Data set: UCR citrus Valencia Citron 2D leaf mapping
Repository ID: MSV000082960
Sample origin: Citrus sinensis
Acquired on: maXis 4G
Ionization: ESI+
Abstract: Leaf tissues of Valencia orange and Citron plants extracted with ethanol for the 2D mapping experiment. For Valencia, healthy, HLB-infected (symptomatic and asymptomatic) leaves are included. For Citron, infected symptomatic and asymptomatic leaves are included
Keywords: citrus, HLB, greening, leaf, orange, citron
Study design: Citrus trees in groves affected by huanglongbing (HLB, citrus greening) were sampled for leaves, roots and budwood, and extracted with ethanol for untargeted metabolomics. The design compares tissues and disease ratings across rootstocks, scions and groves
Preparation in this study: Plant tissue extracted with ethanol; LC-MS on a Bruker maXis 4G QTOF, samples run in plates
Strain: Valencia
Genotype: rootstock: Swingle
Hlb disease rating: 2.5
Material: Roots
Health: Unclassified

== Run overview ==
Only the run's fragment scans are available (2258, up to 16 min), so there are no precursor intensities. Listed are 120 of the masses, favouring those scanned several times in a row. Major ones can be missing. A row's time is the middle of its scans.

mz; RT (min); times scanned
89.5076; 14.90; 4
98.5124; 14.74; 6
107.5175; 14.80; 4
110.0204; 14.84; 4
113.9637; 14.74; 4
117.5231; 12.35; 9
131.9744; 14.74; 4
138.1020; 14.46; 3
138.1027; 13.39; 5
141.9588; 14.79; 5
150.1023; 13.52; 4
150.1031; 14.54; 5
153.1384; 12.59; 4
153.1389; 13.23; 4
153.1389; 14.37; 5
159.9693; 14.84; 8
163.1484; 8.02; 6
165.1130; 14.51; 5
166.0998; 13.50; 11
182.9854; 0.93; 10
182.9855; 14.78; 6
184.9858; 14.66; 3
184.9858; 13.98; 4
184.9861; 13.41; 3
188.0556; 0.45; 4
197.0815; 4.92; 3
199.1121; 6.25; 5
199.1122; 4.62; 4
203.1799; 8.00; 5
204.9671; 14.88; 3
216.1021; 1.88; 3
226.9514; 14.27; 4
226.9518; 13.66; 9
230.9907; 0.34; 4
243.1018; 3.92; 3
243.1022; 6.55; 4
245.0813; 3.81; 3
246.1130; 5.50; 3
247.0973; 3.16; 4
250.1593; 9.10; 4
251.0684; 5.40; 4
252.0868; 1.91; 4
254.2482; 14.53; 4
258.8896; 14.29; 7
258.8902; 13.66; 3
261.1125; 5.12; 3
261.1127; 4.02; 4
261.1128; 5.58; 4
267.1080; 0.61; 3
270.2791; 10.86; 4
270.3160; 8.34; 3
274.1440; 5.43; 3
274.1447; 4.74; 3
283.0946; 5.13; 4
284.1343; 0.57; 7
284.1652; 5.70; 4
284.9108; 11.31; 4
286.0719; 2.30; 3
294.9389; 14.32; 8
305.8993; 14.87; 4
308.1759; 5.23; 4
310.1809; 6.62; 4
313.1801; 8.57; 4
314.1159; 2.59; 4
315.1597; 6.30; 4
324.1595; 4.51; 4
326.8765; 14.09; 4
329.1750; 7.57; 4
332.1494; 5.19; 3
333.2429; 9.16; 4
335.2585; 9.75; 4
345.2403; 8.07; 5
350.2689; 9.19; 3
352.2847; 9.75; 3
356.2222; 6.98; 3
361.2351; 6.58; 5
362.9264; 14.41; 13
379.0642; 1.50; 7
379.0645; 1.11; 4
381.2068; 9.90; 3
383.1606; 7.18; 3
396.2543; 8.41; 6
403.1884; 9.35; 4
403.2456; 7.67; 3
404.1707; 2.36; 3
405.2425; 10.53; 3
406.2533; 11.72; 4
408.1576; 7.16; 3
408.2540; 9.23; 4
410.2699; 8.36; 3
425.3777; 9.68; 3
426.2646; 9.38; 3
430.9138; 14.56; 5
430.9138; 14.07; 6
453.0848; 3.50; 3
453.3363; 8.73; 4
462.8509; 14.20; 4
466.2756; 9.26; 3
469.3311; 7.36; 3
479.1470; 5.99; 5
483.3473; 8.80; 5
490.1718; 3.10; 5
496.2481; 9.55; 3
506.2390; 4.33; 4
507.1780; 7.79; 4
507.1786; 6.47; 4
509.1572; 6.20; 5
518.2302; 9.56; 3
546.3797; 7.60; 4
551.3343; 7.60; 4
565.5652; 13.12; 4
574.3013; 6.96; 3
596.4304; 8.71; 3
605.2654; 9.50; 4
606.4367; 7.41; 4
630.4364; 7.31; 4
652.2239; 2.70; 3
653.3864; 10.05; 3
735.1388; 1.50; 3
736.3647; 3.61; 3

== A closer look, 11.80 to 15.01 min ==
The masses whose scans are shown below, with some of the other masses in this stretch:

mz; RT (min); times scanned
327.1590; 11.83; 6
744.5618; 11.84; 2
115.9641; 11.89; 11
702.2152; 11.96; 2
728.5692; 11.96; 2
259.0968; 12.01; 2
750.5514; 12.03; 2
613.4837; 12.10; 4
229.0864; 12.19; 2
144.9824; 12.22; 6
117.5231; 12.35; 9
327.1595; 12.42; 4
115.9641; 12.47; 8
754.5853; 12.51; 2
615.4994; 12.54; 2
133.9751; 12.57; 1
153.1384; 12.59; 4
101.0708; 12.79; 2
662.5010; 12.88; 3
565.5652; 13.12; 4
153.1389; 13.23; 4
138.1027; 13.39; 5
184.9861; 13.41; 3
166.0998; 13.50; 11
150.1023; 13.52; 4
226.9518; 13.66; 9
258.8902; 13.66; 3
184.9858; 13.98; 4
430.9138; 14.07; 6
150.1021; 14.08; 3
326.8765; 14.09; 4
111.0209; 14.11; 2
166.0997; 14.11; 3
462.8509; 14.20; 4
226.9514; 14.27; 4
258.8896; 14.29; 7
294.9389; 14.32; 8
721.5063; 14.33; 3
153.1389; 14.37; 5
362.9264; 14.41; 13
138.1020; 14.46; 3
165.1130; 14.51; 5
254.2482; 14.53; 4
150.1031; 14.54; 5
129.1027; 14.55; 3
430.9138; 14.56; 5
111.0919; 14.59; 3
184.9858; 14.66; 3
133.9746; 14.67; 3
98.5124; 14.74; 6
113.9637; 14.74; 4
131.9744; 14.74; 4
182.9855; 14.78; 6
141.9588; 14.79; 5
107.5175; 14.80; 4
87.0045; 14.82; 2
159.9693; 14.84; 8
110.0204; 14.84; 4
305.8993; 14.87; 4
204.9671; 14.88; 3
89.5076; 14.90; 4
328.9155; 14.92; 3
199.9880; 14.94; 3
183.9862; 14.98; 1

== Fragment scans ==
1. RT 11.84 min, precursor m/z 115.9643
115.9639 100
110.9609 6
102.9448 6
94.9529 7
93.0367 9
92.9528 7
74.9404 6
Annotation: Likely inorganic or metal-containing ion.

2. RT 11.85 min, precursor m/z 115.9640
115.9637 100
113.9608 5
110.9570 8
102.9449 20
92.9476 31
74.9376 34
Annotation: Likely inorganic or metal-containing ion.

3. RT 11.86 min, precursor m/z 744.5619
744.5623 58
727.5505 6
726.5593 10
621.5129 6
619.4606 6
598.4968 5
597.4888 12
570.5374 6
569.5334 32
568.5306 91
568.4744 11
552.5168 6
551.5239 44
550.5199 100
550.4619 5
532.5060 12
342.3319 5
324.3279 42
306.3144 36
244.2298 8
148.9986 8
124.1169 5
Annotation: C41H78NO10+; most likely C41H77NO10 as [M+H]+. No structure assigned.
Fragment ions: 744.5623 C41H78NO10+ (precursor); 597.4888 C39H65O4+; 568.5306 C35H70NO4+; 552.5168 C38H66NO+; 550.5199 C35H68NO3+; 324.3279 C21H42NO+

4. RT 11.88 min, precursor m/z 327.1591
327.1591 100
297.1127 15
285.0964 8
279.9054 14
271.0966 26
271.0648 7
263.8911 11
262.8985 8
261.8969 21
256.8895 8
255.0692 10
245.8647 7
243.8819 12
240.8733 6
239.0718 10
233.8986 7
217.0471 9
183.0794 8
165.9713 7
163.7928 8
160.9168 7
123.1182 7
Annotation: Ion formula probably C20H23O4+.

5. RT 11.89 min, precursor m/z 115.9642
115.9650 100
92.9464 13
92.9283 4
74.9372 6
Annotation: Likely inorganic or metal-containing ion. A better scan would help confirm this.

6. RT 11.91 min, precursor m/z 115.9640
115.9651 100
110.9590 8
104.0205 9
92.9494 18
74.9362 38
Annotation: Likely inorganic or metal-containing ion.

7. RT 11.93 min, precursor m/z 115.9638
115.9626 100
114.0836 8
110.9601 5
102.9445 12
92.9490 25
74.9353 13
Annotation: Likely inorganic or metal-containing ion.

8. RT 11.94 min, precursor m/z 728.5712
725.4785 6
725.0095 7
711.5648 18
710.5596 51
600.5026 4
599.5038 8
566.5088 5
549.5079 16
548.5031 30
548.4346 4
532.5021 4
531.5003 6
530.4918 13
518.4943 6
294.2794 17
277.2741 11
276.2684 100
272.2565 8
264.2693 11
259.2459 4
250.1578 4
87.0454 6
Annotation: [M+H]+ of HexCer 35:2;O3, C41H77NO9.
Fragment ions: 710.5596 C41H76NO8+; 599.5038 C39H67O4+; 548.5031 C35H66NO3+; 531.5003 C32H67O5+; 518.4943 C34H64NO2+; 294.2794 C19H36NO+; 276.2684 C19H34N+; 264.2693 C18H34N+

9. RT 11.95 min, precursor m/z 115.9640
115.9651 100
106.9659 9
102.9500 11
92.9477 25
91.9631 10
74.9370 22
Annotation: Likely inorganic or metal-containing ion.

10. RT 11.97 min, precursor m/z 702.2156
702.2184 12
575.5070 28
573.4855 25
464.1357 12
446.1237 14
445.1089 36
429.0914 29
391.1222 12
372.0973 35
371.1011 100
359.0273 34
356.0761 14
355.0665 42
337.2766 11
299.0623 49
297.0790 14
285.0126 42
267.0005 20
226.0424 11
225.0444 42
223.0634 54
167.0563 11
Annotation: Likely siloxane background ion.

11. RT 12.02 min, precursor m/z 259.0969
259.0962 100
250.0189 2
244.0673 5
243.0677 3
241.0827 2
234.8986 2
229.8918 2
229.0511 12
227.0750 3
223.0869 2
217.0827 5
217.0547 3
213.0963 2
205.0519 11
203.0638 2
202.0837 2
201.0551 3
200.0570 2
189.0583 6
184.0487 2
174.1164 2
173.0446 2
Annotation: C15H15O4+; most likely C15H14O4 as [M+H]+. No structure assigned.

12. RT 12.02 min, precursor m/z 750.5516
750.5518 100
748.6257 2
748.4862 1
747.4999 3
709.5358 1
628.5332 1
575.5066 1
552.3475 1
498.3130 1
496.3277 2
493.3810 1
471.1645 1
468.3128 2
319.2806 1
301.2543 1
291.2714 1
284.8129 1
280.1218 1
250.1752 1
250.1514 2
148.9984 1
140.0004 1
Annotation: Elutes with scan 8, and together they fit one molecule, C41H77NO9, as [M+H]+ there and [M+Na]+ here. So this ion is probably C41H77NNaO9+.

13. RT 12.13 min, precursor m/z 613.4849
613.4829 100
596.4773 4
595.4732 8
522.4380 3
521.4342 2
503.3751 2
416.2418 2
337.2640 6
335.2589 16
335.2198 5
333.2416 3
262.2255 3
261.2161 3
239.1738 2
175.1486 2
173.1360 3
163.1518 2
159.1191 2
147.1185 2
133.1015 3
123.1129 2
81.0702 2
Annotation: C39H65O5+; most likely C39H64O5 as [M+H]+. No structure assigned.
Fragment ions: 613.4829 C39H65O5+ (precursor); 595.4732 C39H63O4+; 521.4342 C36H57O2+; 503.3751 C31H51O5+; 335.2589 C21H35O3+; 333.2416 C21H33O3+; 175.1486 C13H19+; 133.1015 C10H13+; 81.0702 C6H9+

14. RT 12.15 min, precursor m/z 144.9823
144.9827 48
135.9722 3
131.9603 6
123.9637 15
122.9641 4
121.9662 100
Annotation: Likely inorganic or metal-containing ion.

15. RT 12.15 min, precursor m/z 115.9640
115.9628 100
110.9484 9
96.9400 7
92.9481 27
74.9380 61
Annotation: Likely inorganic or metal-containing ion.

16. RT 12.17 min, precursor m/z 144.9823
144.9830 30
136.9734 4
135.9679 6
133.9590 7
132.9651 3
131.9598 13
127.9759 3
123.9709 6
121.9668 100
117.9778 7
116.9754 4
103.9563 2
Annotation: Likely inorganic or metal-containing ion.

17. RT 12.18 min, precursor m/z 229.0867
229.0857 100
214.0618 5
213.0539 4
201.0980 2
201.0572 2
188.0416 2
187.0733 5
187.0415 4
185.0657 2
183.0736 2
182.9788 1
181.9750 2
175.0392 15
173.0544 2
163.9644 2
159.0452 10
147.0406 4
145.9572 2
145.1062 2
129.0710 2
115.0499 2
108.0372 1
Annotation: The ion is C14H13O3+.

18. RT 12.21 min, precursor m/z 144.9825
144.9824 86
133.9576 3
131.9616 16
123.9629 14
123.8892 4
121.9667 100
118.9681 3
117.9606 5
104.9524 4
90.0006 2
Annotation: Likely inorganic or metal-containing ion.

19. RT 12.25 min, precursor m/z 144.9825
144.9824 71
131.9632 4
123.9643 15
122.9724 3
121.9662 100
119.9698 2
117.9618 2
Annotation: Likely inorganic or metal-containing ion.

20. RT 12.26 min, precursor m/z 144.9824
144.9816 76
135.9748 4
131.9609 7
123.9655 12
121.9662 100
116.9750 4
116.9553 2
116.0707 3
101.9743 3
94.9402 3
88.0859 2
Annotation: Likely inorganic or metal-containing ion.

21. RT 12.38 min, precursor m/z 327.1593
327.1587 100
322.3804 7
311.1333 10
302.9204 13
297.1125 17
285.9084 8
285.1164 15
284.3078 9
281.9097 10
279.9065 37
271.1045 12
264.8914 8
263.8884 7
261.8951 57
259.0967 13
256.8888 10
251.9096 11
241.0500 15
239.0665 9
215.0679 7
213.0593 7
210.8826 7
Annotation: The ion is C20H23O4+. A better scan would help confirm this. Some main peaks are unassigned, so the spectrum may be mixed.

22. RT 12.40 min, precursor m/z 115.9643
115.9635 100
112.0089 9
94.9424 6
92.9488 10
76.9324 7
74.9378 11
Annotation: Likely inorganic or metal-containing ion.

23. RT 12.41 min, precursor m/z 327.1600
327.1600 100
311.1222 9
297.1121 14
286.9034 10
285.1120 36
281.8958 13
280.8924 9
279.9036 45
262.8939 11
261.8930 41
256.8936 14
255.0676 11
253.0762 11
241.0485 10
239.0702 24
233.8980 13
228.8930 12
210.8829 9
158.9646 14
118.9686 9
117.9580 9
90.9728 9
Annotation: Ion formula probably C20H23O4+.

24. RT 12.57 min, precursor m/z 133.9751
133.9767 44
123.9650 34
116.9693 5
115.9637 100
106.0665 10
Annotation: Likely inorganic or metal-containing ion. A better scan would help confirm this.

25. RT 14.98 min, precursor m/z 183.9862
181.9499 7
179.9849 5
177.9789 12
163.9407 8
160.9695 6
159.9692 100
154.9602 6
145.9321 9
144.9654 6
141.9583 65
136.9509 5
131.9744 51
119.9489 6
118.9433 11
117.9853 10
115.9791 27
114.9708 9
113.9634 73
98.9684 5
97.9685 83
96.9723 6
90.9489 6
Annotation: Likely inorganic or metal-containing ion.

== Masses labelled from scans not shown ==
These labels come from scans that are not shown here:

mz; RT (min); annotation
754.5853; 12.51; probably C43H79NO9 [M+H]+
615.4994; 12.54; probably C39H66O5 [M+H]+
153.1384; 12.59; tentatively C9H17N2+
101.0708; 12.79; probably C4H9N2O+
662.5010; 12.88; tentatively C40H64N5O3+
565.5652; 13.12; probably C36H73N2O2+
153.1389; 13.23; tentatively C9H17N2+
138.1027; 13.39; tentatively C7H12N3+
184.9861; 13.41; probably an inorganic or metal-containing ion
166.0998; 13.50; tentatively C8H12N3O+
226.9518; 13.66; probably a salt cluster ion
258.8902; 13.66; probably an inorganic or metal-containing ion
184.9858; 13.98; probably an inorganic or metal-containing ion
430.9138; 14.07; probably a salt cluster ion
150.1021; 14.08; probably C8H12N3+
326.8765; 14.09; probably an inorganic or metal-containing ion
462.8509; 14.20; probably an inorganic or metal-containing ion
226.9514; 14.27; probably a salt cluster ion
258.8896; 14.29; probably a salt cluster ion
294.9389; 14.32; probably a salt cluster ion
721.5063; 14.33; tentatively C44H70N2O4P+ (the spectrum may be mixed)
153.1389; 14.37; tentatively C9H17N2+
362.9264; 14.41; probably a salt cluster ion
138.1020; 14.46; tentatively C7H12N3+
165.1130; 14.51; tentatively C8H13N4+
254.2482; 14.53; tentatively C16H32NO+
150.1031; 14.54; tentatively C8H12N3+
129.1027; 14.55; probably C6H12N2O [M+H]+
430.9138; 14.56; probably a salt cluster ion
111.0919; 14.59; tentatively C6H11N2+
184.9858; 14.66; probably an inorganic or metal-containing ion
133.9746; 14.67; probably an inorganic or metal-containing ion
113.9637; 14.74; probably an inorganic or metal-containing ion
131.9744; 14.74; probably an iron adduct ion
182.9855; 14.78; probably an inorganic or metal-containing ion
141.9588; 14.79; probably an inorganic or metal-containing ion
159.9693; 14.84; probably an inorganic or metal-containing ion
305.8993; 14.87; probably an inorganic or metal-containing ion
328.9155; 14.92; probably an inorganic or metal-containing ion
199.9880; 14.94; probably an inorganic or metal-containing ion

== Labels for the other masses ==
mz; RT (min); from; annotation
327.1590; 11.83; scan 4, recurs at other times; tentatively C20H23O4+ (perhaps background, or a peak's tail)
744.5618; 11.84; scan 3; probably C41H77NO10 [M+H]+
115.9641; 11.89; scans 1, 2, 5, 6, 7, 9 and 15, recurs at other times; probably an inorganic or metal-containing ion (perhaps background, or a peak's tail)
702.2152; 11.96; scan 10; probably a siloxane background ion
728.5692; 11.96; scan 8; HexCer 35:2;O3, C41H77NO9 [M+H]+
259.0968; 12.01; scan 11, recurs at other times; probably C15H14O4 [M+H]+ (perhaps background, or a peak's tail)
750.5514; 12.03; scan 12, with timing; probably [M+Na]+ of the molecule that gives 728.5692 (HexCer 35:2;O3)
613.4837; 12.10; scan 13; probably C39H64O5 [M+H]+
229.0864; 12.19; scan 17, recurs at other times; probably C14H13O3+ (perhaps background, or a peak's tail)
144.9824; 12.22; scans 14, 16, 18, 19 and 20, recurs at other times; probably an inorganic or metal-containing ion (perhaps background, or a peak's tail)
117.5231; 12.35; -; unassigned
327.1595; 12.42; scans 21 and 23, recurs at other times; probably C20H23O4+ (the spectrum may be mixed) (perhaps background, or a peak's tail)
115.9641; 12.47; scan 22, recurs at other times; probably an inorganic or metal-containing ion (perhaps background, or a peak's tail)
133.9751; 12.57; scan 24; probably an inorganic or metal-containing ion
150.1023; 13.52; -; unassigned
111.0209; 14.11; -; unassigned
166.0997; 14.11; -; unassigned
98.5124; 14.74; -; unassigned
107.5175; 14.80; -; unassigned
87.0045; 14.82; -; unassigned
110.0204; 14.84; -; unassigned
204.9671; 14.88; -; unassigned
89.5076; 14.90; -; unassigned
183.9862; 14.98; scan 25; probably an inorganic or metal-containing ion

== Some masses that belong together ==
- At 11.96 min, 2 masses probably come from one molecule, HexCer 35:2;O3 (C41H77NO9): 728.5692 [M+H]+ and 750.5514 [M+Na]+.